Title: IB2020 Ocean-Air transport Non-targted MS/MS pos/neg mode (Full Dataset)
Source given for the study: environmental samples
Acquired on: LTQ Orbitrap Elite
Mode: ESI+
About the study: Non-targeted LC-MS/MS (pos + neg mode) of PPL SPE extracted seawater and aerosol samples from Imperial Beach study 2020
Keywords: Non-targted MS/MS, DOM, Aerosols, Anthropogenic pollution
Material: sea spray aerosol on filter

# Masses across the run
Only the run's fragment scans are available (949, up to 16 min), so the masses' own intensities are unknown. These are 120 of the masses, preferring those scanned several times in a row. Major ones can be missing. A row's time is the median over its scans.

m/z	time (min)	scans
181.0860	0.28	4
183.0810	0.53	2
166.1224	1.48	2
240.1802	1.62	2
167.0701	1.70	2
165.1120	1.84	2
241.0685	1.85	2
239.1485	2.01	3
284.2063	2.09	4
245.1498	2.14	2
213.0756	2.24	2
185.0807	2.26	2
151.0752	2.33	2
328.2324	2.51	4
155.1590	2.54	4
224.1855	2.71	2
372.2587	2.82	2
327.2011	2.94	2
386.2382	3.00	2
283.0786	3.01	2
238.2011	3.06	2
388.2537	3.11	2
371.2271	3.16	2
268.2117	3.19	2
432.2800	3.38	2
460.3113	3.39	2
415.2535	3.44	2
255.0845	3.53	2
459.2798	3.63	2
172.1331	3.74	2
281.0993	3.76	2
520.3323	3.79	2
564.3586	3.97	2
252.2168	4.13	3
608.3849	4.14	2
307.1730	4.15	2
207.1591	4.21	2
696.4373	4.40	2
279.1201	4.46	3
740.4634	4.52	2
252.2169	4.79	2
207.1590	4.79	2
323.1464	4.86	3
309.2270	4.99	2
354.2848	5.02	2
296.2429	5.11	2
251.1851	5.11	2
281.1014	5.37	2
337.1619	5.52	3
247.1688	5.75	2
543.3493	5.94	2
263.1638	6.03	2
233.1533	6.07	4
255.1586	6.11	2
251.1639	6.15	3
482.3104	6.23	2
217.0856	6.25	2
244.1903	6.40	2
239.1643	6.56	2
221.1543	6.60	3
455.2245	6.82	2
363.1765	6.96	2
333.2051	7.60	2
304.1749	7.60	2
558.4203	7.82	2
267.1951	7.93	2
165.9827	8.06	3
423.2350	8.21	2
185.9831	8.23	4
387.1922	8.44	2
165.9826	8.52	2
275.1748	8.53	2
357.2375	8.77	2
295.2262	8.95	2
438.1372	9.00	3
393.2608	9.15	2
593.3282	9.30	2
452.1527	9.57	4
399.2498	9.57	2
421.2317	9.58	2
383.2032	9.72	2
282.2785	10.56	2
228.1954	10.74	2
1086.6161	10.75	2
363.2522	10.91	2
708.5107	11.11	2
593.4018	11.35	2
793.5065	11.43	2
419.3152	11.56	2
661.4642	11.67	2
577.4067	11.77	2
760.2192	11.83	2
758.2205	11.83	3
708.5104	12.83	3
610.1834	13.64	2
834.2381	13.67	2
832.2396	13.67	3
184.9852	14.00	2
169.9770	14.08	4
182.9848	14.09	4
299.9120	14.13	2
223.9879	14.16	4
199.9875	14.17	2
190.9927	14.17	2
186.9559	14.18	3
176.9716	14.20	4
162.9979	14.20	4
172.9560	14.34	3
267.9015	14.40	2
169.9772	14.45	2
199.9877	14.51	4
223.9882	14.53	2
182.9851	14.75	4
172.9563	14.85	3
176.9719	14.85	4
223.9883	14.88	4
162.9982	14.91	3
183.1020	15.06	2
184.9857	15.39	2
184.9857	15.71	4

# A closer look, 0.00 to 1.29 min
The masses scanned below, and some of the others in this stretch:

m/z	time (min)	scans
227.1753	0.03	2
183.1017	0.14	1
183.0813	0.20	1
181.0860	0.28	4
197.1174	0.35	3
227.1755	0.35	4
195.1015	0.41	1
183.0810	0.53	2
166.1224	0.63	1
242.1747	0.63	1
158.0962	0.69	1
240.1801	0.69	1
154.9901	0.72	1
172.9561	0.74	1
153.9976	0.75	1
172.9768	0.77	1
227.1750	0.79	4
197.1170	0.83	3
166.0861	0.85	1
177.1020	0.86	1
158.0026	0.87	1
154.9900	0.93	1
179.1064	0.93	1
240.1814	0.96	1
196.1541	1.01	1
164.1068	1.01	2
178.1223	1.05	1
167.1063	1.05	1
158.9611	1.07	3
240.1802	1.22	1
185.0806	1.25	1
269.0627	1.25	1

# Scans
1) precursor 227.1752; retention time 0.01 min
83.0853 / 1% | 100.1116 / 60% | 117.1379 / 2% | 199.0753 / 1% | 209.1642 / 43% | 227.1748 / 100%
Assigned product ions: 209.1642 C12H21N2O+, 100.1116 C6H14N+. [M+H]+ of C12H22N2O2; best candidate, uncertain: 1,8-diazacyclotetradecane-2,7-dione, O=C1CCCCC(=O)NCCCCCCN1. Estimated probability 0.64.
Candidates for C12H22N2O2 [M+H]+, with the chance of each:
- 1,8-diazacyclotetradecane-2,7-dione, O=C1CCCCC(=O)NCCCCCCN1 (0.64)
- something else (0.36)

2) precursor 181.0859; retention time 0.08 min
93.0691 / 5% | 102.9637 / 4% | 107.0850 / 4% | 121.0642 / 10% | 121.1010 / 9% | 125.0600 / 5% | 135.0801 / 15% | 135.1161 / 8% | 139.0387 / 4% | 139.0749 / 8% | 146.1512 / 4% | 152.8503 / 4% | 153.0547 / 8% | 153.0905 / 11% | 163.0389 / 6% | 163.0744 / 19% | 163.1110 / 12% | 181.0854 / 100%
Fragment formulas: 163.0744 C10H11O2+, 153.0905 C9H13O2+, 135.0801 C9H11O+, 121.0642 C8H9O+. C10H13O3+; most likely C10H12O3 as [M+H]+. No structure assigned. Estimated probability 0.84.

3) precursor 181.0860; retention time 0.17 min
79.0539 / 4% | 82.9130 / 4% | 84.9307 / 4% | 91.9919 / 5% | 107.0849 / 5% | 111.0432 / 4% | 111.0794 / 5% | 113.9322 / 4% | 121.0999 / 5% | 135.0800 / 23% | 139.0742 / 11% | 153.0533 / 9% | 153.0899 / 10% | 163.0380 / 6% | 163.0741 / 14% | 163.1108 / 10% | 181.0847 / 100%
C10H13O3+; most likely C10H12O3 as [M+H]+. No structure assigned. Estimated probability 0.81.

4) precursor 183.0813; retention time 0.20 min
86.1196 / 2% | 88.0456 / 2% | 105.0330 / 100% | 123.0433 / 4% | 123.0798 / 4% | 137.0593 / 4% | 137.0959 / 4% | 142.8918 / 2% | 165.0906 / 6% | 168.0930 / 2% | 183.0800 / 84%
Likely Benzophenone, O=C(c1ccccc1)c1ccccc1 (C13H10O, [M+H]+). Estimated probability 0.86. Likely class: Benzene and substituted derivatives.
Candidates for C13H10O [M+H]+, with the chance of each:
- Benzophenone, O=C(c1ccccc1)c1ccccc1 (0.86)
- something else (0.14)

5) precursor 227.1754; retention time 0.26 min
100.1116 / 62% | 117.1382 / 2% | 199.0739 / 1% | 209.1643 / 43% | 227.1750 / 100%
Assigned product ions: 209.1643 C12H21N2O+, 100.1116 C6H14N+. [M+H]+ of C12H22N2O2; best candidate, uncertain: 1,8-diazacyclotetradecane-2,7-dione, O=C1CCCCC(=O)NCCCCCCN1. Estimated probability 0.64.
Candidates for C12H22N2O2 [M+H]+, with the chance of each:
- 1,8-diazacyclotetradecane-2,7-dione, O=C1CCCCC(=O)NCCCCCCN1 (0.64)
- something else (0.36)

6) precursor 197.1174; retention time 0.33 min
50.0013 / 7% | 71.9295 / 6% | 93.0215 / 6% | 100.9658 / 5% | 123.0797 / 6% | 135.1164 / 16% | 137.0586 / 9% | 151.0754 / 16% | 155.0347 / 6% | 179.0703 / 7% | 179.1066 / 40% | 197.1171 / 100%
Fragments: 179.1066 C11H15O2+, 151.0754 C9H11O2+, 137.0586 C8H9O2+, 135.1164 C10H15+, 123.0797 C8H11O+. [M+H]+ of C11H16O3; probably Loliolide, CC1(C)CC(O)CC2(C)OC(=O)C=C12 or a near isomer. Estimated probability 0.77.
Candidates for C11H16O3 [M+H]+, with the chance of each:
- Loliolide, CC1(C)CC(O)CC2(C)OC(=O)C=C12 (0.43)
- something else (0.57)

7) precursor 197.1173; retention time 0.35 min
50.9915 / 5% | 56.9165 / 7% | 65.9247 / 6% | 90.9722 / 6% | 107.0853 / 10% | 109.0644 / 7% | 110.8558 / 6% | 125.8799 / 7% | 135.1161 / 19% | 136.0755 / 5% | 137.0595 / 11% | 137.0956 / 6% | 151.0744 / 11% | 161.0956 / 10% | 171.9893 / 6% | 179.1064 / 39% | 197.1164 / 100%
Fragments: 179.1064 C11H15O2+, 161.0956 C11H13O+, 151.0744 C9H11O2+, 137.0595 C8H9O2+, 135.1161 C10H15+, 107.0853 C8H11+. [M+H]+ of C11H16O3; probably Loliolide, CC1(C)CC(O)CC2(C)OC(=O)C=C12 or a near isomer. Estimated probability 0.76.
Candidates for C11H16O3 [M+H]+, with the chance of each:
- Loliolide, CC1(C)CC(O)CC2(C)OC(=O)C=C12 (0.43)
- something else (0.57)

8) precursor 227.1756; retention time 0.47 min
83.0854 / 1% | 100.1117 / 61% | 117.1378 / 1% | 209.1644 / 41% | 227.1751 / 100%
Fragments: 209.1644 C12H21N2O+, 100.1117 C6H14N+. [M+H]+ of C12H22N2O2; best candidate, uncertain: 1,8-diazacyclotetradecane-2,7-dione, O=C1CCCCC(=O)NCCCCCCN1. Estimated probability 0.64.
Candidates for C12H22N2O2 [M+H]+, with the chance of each:
- 1,8-diazacyclotetradecane-2,7-dione, O=C1CCCCC(=O)NCCCCCCN1 (0.64)
- something else (0.36)

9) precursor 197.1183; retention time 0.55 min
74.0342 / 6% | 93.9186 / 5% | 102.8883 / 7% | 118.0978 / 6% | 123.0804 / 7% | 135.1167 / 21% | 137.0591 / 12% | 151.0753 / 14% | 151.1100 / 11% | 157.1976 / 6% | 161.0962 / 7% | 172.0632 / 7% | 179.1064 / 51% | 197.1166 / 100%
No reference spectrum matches. Formula: undetermined. Precursor loses H2O to 179.1064, 2 H2O to 161.0962, C2H6O to 151.0753. Small ions: 151.0753 C9H11O2+, 135.1167 C10H15+, 123.0804 C8H11O+, 118.0978 C4H12N3O+.

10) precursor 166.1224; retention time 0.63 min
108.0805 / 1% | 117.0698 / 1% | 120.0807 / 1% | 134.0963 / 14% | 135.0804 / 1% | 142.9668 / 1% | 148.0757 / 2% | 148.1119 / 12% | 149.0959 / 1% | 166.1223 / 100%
Assigned ions: 148.1119 C10H14N+, 134.0963 C9H12N+, 108.0805 C7H10N+. The ion is C10H16NO+. Estimated probability 1.00.

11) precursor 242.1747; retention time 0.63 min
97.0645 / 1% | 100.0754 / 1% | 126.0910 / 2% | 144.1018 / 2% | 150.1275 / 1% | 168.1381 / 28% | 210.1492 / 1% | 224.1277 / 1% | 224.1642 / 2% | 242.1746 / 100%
C13H24NO3+; most likely C13H23NO3 as [M+H]+. No structure assigned. Estimated probability 0.95.

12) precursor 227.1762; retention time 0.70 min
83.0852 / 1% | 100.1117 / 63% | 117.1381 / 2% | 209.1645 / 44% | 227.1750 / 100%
Fragment formulas: 209.1645 C12H21N2O+, 100.1117 C6H14N+. [M+H]+ of C12H22N2O2; best candidate, uncertain: 1,8-diazacyclotetradecane-2,7-dione, O=C1CCCCC(=O)NCCCCCCN1. Estimated probability 0.65.
Candidates for C12H22N2O2 [M+H]+, with the chance of each:
- 1,8-diazacyclotetradecane-2,7-dione, O=C1CCCCC(=O)NCCCCCCN1 (0.65)
- something else (0.35)

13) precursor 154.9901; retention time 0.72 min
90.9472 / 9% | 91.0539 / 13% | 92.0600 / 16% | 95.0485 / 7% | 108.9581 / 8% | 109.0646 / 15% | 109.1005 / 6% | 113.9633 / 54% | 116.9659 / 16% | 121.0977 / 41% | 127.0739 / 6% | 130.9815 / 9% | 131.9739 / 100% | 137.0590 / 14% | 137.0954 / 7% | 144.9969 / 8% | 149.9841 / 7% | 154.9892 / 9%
Likely iron adduct ion: FeC4H7N2O+. Estimated probability 0.95.

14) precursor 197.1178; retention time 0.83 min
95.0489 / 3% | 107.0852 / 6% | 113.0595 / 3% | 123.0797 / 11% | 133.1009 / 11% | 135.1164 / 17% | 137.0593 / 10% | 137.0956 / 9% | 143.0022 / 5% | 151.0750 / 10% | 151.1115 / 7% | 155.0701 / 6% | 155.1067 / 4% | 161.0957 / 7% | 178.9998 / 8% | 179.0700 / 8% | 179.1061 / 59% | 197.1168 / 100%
Fragments: 179.1061 C11H15O2+, 135.1164 C10H15+, 133.1009 C10H13+, 123.0797 C8H11O+. [M+H]+ of C11H16O3; probably Loliolide, CC1(C)CC(O)CC2(C)OC(=O)C=C12 or a near isomer. Estimated probability 0.78.
Candidates for C11H16O3 [M+H]+, with the chance of each:
- Loliolide, CC1(C)CC(O)CC2(C)OC(=O)C=C12 (0.43)
- something else (0.57)

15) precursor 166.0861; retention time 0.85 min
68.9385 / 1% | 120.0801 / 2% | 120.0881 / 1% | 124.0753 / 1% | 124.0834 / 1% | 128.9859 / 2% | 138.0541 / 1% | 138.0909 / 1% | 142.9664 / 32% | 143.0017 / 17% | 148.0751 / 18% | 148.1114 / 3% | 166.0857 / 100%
Assigned product ions: 148.0751 C9H10NO+, 120.0801 C8H10N+. C9H12NO2+; most likely C9H11NO2 as [M+H]+. No structure assigned.

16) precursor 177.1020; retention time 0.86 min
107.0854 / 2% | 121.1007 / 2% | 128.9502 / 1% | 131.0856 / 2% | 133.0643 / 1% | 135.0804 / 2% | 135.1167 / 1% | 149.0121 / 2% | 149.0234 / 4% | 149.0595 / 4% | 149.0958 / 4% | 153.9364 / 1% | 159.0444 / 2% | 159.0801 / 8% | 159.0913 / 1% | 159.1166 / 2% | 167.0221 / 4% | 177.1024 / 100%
Ion formula probably C10H13N2O+.

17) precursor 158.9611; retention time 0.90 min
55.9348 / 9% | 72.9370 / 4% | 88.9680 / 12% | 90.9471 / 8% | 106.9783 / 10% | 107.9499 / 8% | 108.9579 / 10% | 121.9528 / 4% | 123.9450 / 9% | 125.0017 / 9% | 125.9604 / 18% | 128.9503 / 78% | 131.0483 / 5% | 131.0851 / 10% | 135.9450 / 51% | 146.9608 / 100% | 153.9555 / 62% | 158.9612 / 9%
Likely inorganic or metal-containing ion. Estimated probability 0.80.

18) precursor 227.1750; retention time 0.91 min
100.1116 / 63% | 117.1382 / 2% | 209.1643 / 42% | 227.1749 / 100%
Assigned ions: 209.1643 C12H21N2O+, 100.1116 C6H14N+. [M+H]+ of C12H22N2O2; best candidate, uncertain: 1,8-diazacyclotetradecane-2,7-dione, O=C1CCCCC(=O)NCCCCCCN1. Estimated probability 0.65.
Candidates for C12H22N2O2 [M+H]+, with the chance of each:
- 1,8-diazacyclotetradecane-2,7-dione, O=C1CCCCC(=O)NCCCCCCN1 (0.65)
- something else (0.35)

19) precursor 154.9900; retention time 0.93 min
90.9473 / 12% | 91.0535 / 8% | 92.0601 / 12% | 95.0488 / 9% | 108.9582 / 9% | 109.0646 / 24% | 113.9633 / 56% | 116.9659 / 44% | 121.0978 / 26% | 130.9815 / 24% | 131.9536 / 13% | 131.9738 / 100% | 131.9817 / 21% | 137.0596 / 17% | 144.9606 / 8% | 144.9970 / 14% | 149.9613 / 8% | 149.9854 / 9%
Likely inorganic or metal-containing ion. Estimated probability 0.80.

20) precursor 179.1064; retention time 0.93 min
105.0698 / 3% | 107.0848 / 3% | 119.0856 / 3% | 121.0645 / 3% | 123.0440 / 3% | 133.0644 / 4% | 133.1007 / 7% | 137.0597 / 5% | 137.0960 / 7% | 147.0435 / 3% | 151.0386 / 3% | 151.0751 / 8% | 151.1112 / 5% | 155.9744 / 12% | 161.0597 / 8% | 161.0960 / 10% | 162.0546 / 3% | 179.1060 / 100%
Assigned product ions: 161.0960 C11H13O+, 151.1112 C10H15O+, 151.0751 C9H11O2+, 137.0960 C9H13O+, 137.0597 C8H9O2+, 133.1007 C10H13+. The ion is C11H15O2+. Estimated probability 1.00.

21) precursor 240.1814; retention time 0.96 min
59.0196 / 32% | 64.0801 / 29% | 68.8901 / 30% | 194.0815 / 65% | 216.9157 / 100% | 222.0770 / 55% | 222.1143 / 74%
Ion formula probably C10H26NO5+. This scan alone may not settle the call.

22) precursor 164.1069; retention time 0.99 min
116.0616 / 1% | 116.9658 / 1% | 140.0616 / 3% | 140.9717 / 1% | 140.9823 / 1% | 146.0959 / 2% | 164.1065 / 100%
Ion formula probably C10H14NO+.

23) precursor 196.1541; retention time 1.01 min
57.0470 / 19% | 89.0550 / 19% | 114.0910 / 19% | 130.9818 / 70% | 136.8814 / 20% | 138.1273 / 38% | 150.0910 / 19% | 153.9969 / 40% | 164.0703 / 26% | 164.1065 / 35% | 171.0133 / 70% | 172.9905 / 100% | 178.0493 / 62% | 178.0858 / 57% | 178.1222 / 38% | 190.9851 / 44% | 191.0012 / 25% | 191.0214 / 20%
Ion formula probably C8H22NO4+. This spectrum alone may not be enough to confirm it.

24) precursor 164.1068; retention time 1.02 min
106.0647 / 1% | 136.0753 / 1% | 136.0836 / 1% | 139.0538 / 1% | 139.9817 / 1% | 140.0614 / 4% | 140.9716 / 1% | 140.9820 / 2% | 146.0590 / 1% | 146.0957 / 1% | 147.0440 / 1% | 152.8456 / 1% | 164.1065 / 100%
Peaks explained: 146.0957 C10H12N+, 136.0753 C8H10NO+, 106.0647 C7H8N+. C10H14NO+; most likely C10H13NO as [M+H]+. No structure assigned.

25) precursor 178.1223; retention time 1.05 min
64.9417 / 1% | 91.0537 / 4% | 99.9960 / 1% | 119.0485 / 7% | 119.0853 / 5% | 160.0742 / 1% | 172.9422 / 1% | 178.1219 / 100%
Assigned ions: 119.0853 C9H11+, 119.0485 C8H7O+. The ion is C11H16NO+. Estimated probability 1.00.

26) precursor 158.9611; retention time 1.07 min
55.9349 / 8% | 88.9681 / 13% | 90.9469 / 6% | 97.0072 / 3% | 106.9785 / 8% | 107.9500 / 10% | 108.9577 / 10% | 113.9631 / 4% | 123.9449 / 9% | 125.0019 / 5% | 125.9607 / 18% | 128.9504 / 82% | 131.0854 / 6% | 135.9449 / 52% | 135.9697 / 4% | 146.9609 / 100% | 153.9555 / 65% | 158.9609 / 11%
Likely inorganic or metal-containing ion. Estimated probability 0.80.

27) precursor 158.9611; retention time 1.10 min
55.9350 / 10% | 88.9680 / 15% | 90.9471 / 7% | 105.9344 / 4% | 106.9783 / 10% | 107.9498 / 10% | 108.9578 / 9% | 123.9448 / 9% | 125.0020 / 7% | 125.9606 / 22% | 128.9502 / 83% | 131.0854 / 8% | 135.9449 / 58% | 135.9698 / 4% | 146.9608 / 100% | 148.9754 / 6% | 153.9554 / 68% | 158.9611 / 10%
Likely inorganic or metal-containing ion. Estimated probability 0.80.

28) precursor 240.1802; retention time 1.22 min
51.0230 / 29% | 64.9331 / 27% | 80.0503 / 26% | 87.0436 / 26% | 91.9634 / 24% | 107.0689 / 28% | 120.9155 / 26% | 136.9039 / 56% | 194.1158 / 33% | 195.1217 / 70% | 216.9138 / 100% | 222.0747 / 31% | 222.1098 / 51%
The ion is C10H26NO5+. This scan alone may not settle the call.

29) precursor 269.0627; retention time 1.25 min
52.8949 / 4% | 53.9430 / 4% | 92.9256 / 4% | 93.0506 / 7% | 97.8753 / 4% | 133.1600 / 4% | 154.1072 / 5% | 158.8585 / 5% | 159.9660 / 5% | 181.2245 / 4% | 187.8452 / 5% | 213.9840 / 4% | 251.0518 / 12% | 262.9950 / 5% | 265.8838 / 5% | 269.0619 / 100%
The ion is C10H14NaO7+. This scan alone may not settle the call.

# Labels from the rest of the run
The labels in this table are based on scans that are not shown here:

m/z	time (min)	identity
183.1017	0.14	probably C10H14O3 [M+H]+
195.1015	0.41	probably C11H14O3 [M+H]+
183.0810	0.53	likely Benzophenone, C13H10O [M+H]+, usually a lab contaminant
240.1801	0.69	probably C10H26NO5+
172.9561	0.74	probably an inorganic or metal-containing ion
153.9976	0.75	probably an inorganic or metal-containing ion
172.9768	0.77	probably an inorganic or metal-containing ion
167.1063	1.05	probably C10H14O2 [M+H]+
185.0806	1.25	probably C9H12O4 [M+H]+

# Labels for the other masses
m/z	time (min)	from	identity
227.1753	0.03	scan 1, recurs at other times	tentatively 1,8-diazacyclotetradecane-2,7-dione, C12H22N2O2 [M+H]+, usually a lab contaminant (perhaps background, or a peak's tail)
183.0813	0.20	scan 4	likely Benzophenone, C13H10O [M+H]+, usually a lab contaminant
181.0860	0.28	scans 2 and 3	probably C10H12O3 [M+H]+
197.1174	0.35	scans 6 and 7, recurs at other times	likely Loliolide or an isomer, C11H16O3 [M+H]+ (perhaps background, or a peak's tail)
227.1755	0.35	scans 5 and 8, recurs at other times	tentatively 1,8-diazacyclotetradecane-2,7-dione, C12H22N2O2 [M+H]+, usually a lab contaminant (perhaps background, or a peak's tail)
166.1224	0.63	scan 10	C10H16NO+
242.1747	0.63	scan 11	probably C13H23NO3 [M+H]+
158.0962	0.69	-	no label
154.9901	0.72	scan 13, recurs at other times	probably an iron adduct ion (perhaps background, or a peak's tail)
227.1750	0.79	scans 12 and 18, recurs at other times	tentatively 1,8-diazacyclotetradecane-2,7-dione, C12H22N2O2 [M+H]+, usually a lab contaminant (perhaps background, or a peak's tail)
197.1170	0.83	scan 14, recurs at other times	likely Loliolide or an isomer, C11H16O3 [M+H]+ (perhaps background, or a peak's tail)
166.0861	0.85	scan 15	probably C9H11NO2 [M+H]+
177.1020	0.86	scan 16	tentatively C10H13N2O+
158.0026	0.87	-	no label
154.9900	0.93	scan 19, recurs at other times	probably an inorganic or metal-containing ion (perhaps background, or a peak's tail)
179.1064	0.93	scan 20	C11H15O2+
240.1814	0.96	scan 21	tentatively C10H26NO5+
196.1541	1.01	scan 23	tentatively C8H22NO4+
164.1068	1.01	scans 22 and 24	probably C10H13NO [M+H]+
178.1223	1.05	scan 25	C11H16NO+
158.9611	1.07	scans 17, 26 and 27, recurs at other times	probably an inorganic or metal-containing ion (perhaps background, or a peak's tail)
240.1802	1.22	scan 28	probably C10H26NO5+
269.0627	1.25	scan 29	probably C10H14NaO7+